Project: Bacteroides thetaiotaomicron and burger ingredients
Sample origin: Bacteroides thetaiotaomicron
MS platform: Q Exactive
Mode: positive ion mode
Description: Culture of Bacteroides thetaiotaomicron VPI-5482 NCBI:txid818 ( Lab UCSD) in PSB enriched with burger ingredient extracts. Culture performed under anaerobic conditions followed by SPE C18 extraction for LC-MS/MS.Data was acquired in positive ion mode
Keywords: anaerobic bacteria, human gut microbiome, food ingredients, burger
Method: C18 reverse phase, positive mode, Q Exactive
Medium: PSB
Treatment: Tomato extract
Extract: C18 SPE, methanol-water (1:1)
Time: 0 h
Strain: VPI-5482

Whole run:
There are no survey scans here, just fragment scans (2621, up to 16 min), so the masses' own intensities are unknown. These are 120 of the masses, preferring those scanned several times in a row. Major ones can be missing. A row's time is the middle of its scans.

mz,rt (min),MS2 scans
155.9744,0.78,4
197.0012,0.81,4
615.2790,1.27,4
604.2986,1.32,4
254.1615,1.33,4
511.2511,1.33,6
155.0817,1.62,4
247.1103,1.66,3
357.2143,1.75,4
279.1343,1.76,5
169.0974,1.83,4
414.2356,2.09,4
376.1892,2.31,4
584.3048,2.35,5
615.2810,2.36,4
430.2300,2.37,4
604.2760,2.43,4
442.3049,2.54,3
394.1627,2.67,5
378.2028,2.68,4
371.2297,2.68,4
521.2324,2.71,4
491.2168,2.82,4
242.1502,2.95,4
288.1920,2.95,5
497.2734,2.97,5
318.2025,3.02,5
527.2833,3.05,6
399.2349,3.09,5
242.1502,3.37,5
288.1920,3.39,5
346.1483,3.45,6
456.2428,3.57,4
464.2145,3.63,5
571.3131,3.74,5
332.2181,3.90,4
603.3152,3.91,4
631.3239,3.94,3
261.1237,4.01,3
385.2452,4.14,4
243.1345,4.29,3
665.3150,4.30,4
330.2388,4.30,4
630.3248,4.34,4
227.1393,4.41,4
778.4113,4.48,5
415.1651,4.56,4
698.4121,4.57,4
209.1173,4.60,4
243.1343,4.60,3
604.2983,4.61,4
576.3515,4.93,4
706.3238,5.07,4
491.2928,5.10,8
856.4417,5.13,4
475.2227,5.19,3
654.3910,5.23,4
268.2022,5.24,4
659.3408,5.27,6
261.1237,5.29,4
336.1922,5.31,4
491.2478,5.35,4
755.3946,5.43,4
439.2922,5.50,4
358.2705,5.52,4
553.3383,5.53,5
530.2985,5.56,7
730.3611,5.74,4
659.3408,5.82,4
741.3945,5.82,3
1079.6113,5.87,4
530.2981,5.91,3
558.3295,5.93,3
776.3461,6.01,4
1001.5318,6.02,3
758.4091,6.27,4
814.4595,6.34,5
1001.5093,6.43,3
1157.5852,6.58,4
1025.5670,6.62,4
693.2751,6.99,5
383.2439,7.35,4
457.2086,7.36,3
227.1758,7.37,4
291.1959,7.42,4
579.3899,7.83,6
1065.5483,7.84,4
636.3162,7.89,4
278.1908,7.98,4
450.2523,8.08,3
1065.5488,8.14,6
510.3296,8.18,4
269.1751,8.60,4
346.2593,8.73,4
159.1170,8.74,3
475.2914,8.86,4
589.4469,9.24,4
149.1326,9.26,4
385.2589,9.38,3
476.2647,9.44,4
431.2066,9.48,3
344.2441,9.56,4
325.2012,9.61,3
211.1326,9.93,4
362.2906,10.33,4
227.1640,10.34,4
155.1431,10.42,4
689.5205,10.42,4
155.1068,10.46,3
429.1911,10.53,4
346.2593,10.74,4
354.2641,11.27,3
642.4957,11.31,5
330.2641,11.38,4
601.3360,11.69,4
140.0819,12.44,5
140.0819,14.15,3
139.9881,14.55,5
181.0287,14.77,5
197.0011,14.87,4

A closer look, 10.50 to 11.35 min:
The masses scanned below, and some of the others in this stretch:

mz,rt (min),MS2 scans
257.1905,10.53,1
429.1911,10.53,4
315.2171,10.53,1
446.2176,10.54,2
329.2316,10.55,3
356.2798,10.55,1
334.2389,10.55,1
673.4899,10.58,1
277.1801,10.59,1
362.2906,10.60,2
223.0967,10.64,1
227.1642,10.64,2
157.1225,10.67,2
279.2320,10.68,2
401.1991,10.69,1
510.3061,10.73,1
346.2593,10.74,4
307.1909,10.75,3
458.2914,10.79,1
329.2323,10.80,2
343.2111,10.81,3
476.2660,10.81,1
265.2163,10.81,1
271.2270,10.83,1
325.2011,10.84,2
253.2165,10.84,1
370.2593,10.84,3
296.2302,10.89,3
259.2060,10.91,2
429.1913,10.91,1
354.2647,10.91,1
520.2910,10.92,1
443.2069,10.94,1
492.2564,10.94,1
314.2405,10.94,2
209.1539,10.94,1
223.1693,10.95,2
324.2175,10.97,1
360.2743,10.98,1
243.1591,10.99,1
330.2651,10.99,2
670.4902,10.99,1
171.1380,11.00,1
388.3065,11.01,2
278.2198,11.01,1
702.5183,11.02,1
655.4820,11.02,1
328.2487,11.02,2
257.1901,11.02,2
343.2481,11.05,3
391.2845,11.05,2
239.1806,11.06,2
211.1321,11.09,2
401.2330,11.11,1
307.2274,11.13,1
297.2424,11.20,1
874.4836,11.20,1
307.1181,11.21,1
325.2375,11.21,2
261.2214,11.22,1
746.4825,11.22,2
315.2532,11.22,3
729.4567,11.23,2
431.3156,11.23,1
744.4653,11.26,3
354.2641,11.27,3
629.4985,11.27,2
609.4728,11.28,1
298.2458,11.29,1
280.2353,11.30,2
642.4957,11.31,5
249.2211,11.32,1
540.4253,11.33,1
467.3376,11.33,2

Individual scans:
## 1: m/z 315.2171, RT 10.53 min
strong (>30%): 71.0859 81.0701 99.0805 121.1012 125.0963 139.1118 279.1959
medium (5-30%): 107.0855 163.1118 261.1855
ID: Ion C17H31O5+, likely [M+H]+ of C17H30O5; structure open.
Annotated peaks:
- 279.1959 = C17H27O3+
- 261.1855 = C17H25O2+
- 163.1118 = C11H15O+
- 139.1118 = C9H15O+
- 125.0963 = C8H13O+
- 121.1012 = C9H13+
- 107.0855 = C8H11+
- 99.0805 = C6H11O+
- 81.0701 = C6H9+
- 71.0859 = C5H11+

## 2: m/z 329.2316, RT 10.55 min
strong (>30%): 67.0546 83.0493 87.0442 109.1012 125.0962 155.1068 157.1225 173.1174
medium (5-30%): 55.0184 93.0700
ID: Ion C18H33O5+, likely [M+H]+ of C18H32O5; structure open.
Annotated peaks:
- 173.1174 = C9H17O3+
- 157.1225 = C9H17O2+
- 155.1068 = C9H15O2+
- 125.0962 = C8H13O+
- 109.1012 = C8H13+
- 93.0700 = C7H9+
- 87.0442 = C4H7O2+
- 83.0493 = C5H7O+
- 67.0546 = C5H7+
- 55.0184 = C3H3O+

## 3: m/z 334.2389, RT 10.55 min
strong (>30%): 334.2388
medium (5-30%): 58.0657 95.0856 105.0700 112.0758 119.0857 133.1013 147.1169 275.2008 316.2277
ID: Best ion formula, uncertain: C20H32NO3+.
Annotated peaks:
- 334.2388 = C20H32NO3+ precursor
- 316.2277 = C20H30NO2+
- 275.2008 = C18H27O2+
- 147.1169 = C11H15+
- 133.1013 = C10H13+
- 119.0857 = C9H11+
- 112.0758 = C6H10NO+
- 105.0700 = C8H9+
- 95.0856 = C7H11+
- 58.0657 = C3H8N+

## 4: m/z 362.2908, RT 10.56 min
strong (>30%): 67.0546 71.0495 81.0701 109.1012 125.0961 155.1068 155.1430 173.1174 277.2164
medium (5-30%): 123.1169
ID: A weak lead: FA 19:1;O3, C19H36O5, [M+NH4]+.
Annotated peaks:
- 277.2164 = C18H29O2+
- 173.1174 = C9H17O3+
- 155.1430 = C10H19O+
- 155.1068 = C9H15O2+
- 125.0961 = C8H13O+
- 123.1169 = C9H15+
- 109.1012 = C8H13+
- 81.0701 = C6H9+
- 71.0495 = C4H7O+
- 67.0546 = C5H7+

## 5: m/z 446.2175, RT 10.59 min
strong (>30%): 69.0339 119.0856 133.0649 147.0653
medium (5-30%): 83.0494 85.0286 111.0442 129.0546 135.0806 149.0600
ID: Best ion formula, uncertain: C24H32NO7+. This ion alone may not settle the call.
Annotated peaks:
- 149.0600 = C9H9O2+
- 147.0653 = C6H11O4+
- 135.0806 = C9H11O+
- 133.0649 = C9H9O+
- 129.0546 = C6H9O3+
- 119.0856 = C9H11+
- 111.0442 = C6H7O2+
- 85.0286 = C4H5O2+
- 83.0494 = C5H7O+
- 69.0339 = C4H5O+

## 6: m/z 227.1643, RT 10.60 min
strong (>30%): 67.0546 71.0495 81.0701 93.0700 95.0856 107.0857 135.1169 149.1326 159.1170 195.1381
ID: Mass differences fit CH4O to 195.1381. Fragments with one fitting formula: 149.1326 C11H17+, 135.1169 C10H15+, 107.0857 C8H11+, 95.0856 C7H11+, 93.0700 C7H9+, 81.0701 C6H9+, 71.0495 C4H7O+, 67.0546 C5H7+.

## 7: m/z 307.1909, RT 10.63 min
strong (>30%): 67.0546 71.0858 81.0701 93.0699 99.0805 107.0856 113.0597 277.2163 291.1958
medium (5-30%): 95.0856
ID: A weak lead: FA 18:5;O2, C18H26O4, [M+H]+.
Annotated peaks:
- 113.0597 = C6H9O2+
- 107.0856 = C8H11+
- 99.0805 = C6H11O+
- 95.0856 = C7H11+
- 93.0699 = C7H9+
- 81.0701 = C6H9+
- 71.0858 = C5H11+
- 67.0546 = C5H7+

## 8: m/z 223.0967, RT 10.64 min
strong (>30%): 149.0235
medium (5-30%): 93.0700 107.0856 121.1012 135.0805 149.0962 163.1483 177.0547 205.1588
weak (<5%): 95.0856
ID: Tentatively Diethyl phthalate, CCOC(=O)c1ccccc1C(=O)OCC (C12H14O4, [M+H]+).
Structure candidates for C12H14O4 [M+H]+, most likely first:
- Diethyl phthalate, CCOC(=O)c1ccccc1C(=O)OCC: 0.66
- something else: 0.34
Annotated peaks:
- 177.0547 = C10H9O3+
- 149.0962 = C10H13O+
- 149.0235 = C8H5O3+
- 135.0805 = C9H11O+
- 121.1012 = C9H13+
- 107.0856 = C8H11+
- 95.0856 = C7H11+
- 93.0700 = C7H9+

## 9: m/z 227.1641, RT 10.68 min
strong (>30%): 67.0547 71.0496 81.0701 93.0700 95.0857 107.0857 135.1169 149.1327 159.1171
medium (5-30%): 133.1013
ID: Fragments with one fitting formula: 149.1327 C11H17+, 135.1169 C10H15+, 107.0857 C8H11+, 95.0857 C7H11+, 93.0700 C7H9+, 81.0701 C6H9+, 71.0496 C4H7O+, 67.0547 C5H7+.

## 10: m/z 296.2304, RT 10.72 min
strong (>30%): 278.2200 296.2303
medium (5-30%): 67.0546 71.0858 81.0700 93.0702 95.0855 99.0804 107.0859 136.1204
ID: Ion formula C18H31O3+; adduct and structure open. What was isolated is the M+1 isotope of that ion.

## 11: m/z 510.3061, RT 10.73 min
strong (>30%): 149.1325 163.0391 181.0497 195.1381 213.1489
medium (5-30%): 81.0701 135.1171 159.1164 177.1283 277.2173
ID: Ion C27H44NO8+, likely [M+NH4]+ of C27H40O8; structure open.
Annotated peaks:
- 277.2173 = C18H29O2+
- 213.1489 = C12H21O3+
- 195.1381 = C12H19O2+
- 181.0497 = C9H9O4+
- 177.1283 = C12H17O+
- 163.0391 = C9H7O3+
- 159.1164 = C12H15+
- 149.1325 = C11H17+
- 135.1171 = C10H15+
- 81.0701 = C6H9+

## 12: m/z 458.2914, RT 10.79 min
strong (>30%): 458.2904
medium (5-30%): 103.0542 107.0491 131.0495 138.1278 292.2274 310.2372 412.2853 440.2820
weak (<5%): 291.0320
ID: Ion formula C27H40NO5+; adduct and structure open.
Annotated peaks:
- 458.2904 = C27H40NO5+ precursor
- 412.2853 = C26H38NO3+
- 310.2372 = C18H32NO3+
- 292.2274 = C18H30NO2+
- 138.1278 = C9H16N+
- 131.0495 = C9H7O+
- 107.0491 = C7H7O+
- 103.0542 = C8H7+

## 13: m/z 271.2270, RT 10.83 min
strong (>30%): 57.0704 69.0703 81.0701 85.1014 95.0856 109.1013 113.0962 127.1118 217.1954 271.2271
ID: Level 3: related to the [M+H-H2O]+ ion of 9,10-Dihydroxystearic acid, CCCCCCCCC(O)C(O)CCCCCCCC(=O)O, with -C2H4 (-28.0313 Da). Ion formula C16H31O3+. Treat the relationship as a lead only.
Annotated peaks:
- 271.2271 = C16H31O3+ precursor
- 217.1954 = C16H25+
- 127.1118 = C8H15O+
- 113.0962 = C7H13O+
- 109.1013 = C8H13+
- 95.0856 = C7H11+
- 85.1014 = C6H13+
- 81.0701 = C6H9+
- 69.0703 = C5H9+
- 57.0704 = C4H9+

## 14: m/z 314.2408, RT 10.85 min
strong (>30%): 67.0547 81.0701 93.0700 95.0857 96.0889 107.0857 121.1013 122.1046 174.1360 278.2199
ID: Ion formula C18H33O4+; adduct and structure open. What was isolated is the M+1 isotope of that ion.

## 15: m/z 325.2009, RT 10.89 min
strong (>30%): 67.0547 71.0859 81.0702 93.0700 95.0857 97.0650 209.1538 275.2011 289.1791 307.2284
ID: Ion formula C18H29O5+; adduct and structure open.
Annotated peaks:
- 289.1791 = C18H25O3+
- 209.1538 = C13H21O2+
- 97.0650 = C6H9O+
- 95.0857 = C7H11+
- 93.0700 = C7H9+
- 81.0702 = C6H9+
- 71.0859 = C5H11+
- 67.0547 = C5H7+

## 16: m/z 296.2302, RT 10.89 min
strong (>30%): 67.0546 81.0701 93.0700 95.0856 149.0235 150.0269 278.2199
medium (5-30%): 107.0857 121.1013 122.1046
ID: Ion formula C18H31O3+; adduct and structure open. What was isolated is the M+1 isotope of that ion.

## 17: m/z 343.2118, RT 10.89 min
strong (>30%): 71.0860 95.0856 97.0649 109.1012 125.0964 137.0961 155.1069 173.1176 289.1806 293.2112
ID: Mass differences fit 3 H2O to 289.1806. Fragments with one fitting formula: 173.1176 C9H17O3+, 155.1069 C9H15O2+, 137.0961 C9H13O+, 125.0964 C8H13O+, 109.1012 C8H13+, 97.0649 C6H9O+, 95.0856 C7H11+, 71.0860 C5H11+.

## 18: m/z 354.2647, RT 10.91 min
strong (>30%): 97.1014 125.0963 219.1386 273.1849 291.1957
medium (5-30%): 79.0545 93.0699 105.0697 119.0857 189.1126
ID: Ion C20H36NO4+, likely [M+NH4]+ of C20H32O4; structure open.
Annotated peaks:
- 291.1957 = C18H27O3+
- 273.1849 = C18H25O2+
- 189.1126 = C9H17O4+
- 125.0963 = C8H13O+
- 119.0857 = C9H11+
- 105.0697 = C8H9+
- 97.1014 = C7H13+
- 93.0699 = C7H9+
- 79.0545 = C6H7+

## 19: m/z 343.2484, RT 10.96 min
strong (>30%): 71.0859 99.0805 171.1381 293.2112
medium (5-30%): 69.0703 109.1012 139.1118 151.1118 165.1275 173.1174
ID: A weak lead: FA 18:2;O3 methyl ester, C19H34O5, [M+H]+.
Annotated peaks:
- 293.2112 = C18H29O3+
- 173.1174 = C9H17O3+
- 171.1381 = C10H19O2+
- 165.1275 = C11H17O+
- 151.1118 = C10H15O+
- 139.1118 = C9H15O+
- 109.1012 = C8H13+
- 99.0805 = C6H11O+
- 71.0859 = C5H11+
- 69.0703 = C5H9+

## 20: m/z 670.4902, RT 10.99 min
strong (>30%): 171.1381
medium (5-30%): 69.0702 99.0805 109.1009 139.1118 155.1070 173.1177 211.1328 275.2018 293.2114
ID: Candidate ion formulas, none certain: C37H68NO9+, score 0.71. If C37H68NO9+: peaks explained: 293.2114 C18H29O3+, 275.2018 C18H27O2+, 211.1328 C12H19O3+, 173.1177 C9H17O3+, 171.1381 C10H19O2+, 155.1070 C9H15O2+, 139.1118 C9H15O+, 109.1009 C8H13+, 99.0805 C6H11O+, 69.0702 C5H9+.

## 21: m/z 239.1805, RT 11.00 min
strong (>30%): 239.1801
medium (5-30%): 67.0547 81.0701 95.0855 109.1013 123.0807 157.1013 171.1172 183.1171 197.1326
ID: Best ion formula, uncertain: C18H23+.
Annotated peaks:
- 239.1801 = C18H23+ precursor
- 197.1326 = C15H17+
- 183.1171 = C14H15+
- 171.1172 = C13H15+
- 157.1013 = C12H13+
- 109.1013 = C8H13+
- 95.0855 = C7H11+
- 81.0701 = C6H9+
- 67.0547 = C5H7+

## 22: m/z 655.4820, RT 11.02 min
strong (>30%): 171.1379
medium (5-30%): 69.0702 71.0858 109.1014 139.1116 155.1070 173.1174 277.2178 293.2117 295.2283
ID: Fragments with one fitting formula: 173.1174 C9H17O3+, 171.1379 C10H19O2+, 155.1070 C9H15O2+, 139.1116 C9H15O+, 109.1014 C8H13+, 71.0858 C5H11+, 69.0702 C5H9+.

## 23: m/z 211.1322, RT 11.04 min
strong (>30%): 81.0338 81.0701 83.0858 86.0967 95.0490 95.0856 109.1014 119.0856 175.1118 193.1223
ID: Mass differences fit H2O to 193.1223, 2 H2O to 175.1118. Fragments with one fitting formula: 119.0856 C9H11+, 109.1014 C8H13+, 95.0856 C7H11+, 95.0490 C6H7O+, 86.0967 C5H12N+, 83.0858 C6H11+, 81.0701 C6H9+, 81.0338 C5H5O+. Possible markers: 86.0967 (leucine or isoleucine immonium).

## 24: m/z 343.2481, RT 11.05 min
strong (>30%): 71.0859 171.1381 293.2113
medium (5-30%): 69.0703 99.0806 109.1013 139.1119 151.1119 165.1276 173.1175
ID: A weak lead: FA 18:2;O3 methyl ester, C19H34O5, [M+H]+.
Annotated peaks:
- 293.2113 = C18H29O3+
- 173.1175 = C9H17O3+
- 171.1381 = C10H19O2+
- 165.1276 = C11H17O+
- 151.1119 = C10H15O+
- 139.1119 = C9H15O+
- 109.1013 = C8H13+
- 99.0806 = C6H11O+
- 71.0859 = C5H11+
- 69.0703 = C5H9+

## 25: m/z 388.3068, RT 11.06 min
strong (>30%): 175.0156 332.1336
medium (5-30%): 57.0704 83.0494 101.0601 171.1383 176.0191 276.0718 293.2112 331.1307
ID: Best ion formula, uncertain: C21H42NO5+. A better scan would help confirm this. Some main peaks are unassigned, so the spectrum may be mixed.

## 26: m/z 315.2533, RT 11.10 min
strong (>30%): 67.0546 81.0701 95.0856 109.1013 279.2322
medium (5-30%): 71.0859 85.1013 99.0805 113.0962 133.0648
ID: Ion C18H35O4+, likely [M+H]+ of C18H34O4; structure open. Class: Fatty Acyls.
Annotated peaks:
- 279.2322 = C18H31O2+
- 133.0648 = C9H9O+
- 113.0962 = C7H13O+
- 109.1013 = C8H13+
- 99.0805 = C6H11O+
- 95.0856 = C7H11+
- 85.1013 = C6H13+
- 81.0701 = C6H9+
- 71.0859 = C5H11+
- 67.0546 = C5H7+

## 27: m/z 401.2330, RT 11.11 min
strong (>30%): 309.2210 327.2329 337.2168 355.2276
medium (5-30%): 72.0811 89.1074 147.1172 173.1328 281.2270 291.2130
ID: Level 4: C24H33O5+.
Annotated peaks:
- 355.2276 = C23H31O3+
- 337.2168 = C23H29O2+
- 327.2329 = C22H31O2+
- 309.2210 = C22H29O+
- 281.2270 = C21H29+
- 173.1328 = C13H17+
- 147.1172 = C11H15+

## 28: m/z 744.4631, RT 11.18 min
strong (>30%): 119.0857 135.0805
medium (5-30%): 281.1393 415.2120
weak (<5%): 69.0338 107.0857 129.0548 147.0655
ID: Fragments with one fitting formula: 135.0805 C9H11O+, 119.0857 C9H11+.

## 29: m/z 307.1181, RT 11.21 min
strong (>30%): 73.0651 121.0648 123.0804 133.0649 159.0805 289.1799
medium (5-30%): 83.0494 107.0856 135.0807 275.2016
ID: Best ion formula, uncertain: C16H19O6+.
Annotated peaks:
- 159.0805 = C11H11O+
- 135.0807 = C9H11O+
- 133.0649 = C9H9O+
- 123.0804 = C8H11O+
- 121.0648 = C8H9O+
- 107.0856 = C8H11+
- 83.0494 = C5H7O+
- 73.0651 = C4H9O+

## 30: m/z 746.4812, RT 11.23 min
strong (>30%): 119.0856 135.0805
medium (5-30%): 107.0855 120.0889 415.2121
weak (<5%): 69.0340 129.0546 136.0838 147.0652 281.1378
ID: Fragments with one fitting formula: 135.0805 C9H11O+, 119.0856 C9H11+, 107.0855 C8H11+.

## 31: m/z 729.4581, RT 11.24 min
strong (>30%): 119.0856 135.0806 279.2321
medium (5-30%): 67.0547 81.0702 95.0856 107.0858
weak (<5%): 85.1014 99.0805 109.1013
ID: Candidate ion formulas, none certain: C42H65O10+, score 0.69. Top candidate: [M+H]+ of C42H64O10. If C42H65O10+: peaks explained: 279.2321 C18H31O2+, 135.0806 C9H11O+, 119.0856 C9H11+, 109.1013 C8H13+, 107.0858 C8H11+, 99.0805 C6H11O+, 95.0856 C7H11+, 81.0702 C6H9+, 67.0547 C5H7+.

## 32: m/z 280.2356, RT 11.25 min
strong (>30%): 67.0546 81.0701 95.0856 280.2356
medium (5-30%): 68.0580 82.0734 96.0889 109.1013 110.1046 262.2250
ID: Ion formula C18H31O2+; adduct and structure open. Class: Fatty Acyls. What was isolated is the M+1 isotope of that ion.

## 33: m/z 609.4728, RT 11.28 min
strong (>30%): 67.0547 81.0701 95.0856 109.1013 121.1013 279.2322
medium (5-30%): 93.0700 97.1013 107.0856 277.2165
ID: Ion formula C36H65O7+; adduct and structure open. This ion alone may not settle the call.
Annotated peaks:
- 279.2322 = C18H31O2+
- 277.2165 = C18H29O2+
- 121.1013 = C9H13+
- 109.1013 = C8H13+
- 107.0856 = C8H11+
- 97.1013 = C7H13+
- 95.0856 = C7H11+
- 93.0700 = C7H9+
- 81.0701 = C6H9+
- 67.0547 = C5H7+

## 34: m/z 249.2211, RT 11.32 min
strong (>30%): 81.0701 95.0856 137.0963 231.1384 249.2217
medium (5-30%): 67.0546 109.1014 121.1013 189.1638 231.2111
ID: Ion formula C17H29O+; adduct and structure open.
Annotated peaks:
- 249.2217 = C17H29O+ precursor
- 231.2111 = C17H27+
- 189.1638 = C14H21+
- 137.0963 = C9H13O+
- 121.1013 = C9H13+
- 109.1014 = C8H13+
- 95.0856 = C7H11+
- 81.0701 = C6H9+
- 67.0546 = C5H7+

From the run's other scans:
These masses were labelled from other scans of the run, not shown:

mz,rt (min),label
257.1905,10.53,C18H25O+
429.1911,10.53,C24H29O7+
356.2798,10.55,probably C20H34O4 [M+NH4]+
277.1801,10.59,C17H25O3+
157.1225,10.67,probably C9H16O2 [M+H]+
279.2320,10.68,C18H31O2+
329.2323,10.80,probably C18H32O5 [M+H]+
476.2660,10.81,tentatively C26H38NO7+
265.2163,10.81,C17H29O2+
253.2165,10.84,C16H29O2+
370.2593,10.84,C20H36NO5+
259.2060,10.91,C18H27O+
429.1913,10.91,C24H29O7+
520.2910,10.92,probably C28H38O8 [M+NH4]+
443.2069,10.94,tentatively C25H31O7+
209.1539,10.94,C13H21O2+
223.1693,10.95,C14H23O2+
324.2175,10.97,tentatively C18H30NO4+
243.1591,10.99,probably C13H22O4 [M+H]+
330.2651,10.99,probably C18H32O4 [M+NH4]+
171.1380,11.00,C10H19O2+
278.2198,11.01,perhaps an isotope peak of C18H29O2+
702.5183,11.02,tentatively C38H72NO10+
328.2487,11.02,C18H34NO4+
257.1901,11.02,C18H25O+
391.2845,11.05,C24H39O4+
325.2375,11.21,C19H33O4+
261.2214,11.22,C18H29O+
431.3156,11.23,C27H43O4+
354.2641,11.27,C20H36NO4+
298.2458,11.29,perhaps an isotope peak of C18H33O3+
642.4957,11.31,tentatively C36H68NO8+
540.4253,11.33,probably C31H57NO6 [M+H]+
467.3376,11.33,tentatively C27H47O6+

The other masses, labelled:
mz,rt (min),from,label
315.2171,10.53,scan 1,probably C17H30O5 [M+H]+
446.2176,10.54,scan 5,tentatively C24H32NO7+
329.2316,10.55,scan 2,probably C18H32O5 [M+H]+
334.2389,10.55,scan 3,tentatively C20H32NO3+
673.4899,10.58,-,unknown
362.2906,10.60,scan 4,"tentatively FA 19:1;O3, C19H36O5 [M+NH4]+"
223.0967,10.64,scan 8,"tentatively Diethyl phthalate, C12H14O4 [M+H]+, usually a lab contaminant"
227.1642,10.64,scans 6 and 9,unknown
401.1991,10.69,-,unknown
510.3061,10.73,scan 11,probably C27H40O8 [M+NH4]+
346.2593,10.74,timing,probably [M+NH4]+ of the molecule that gives 329.2323 (C18H32O5)
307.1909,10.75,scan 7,"tentatively FA 18:5;O2, C18H26O4 [M+H]+"
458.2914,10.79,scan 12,C27H40NO5+
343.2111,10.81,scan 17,unknown
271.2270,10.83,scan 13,C16H31O3+
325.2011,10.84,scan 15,C18H29O5+
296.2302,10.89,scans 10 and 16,perhaps an isotope peak of C18H31O3+
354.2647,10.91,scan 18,probably C20H32O4 [M+NH4]+
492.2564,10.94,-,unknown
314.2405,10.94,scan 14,perhaps an isotope peak of C18H33O4+
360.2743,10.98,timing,probably [M+NH4]+ of the molecule that gives 343.2481 (tentatively FA 18:2;O3 methyl ester)
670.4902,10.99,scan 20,unknown
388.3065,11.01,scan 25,tentatively C21H42NO5+ (the spectrum may be mixed)
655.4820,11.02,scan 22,unknown
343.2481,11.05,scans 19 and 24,"tentatively FA 18:2;O3 methyl ester, C19H34O5 [M+H]+"
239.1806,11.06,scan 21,tentatively C18H23+
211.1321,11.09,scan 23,unknown
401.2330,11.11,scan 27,C24H33O5+
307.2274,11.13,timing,probably [M+H-2H2O]+ of the molecule that gives 343.2481 (tentatively FA 18:2;O3 methyl ester)
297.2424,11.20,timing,probably [M+H-H2O]+ of the molecule that gives 315.2532 (C18H34O4)
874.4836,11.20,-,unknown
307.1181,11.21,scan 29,tentatively C16H19O6+
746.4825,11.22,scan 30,unknown
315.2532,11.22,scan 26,probably C18H34O4 [M+H]+
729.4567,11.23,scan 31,unknown
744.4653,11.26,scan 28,unknown
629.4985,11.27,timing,probably [2M+H]+ of the molecule that gives 315.2532 (C18H34O4)
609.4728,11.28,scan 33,probably C36H65O7+
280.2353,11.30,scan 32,perhaps an isotope peak of C18H31O2+
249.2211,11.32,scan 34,C17H29O+

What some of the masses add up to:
- At 10.80 min, 2 masses probably come from one molecule, C18H32O5: 329.2323 [M+H]+ and 346.2593 [M+NH4]+.
- At 11.05 min, 3 masses probably come from one molecule, tentatively FA 18:2;O3 methyl ester (C19H34O5): 343.2481 [M+H]+, 360.2743 [M+NH4]+ and 307.2274 [M+H-2H2O]+.
- At 11.22 min, 3 masses probably come from one molecule, C18H34O4: 315.2532 [M+H]+, 297.2424 [M+H-H2O]+ and 629.4985 [2M+H]+.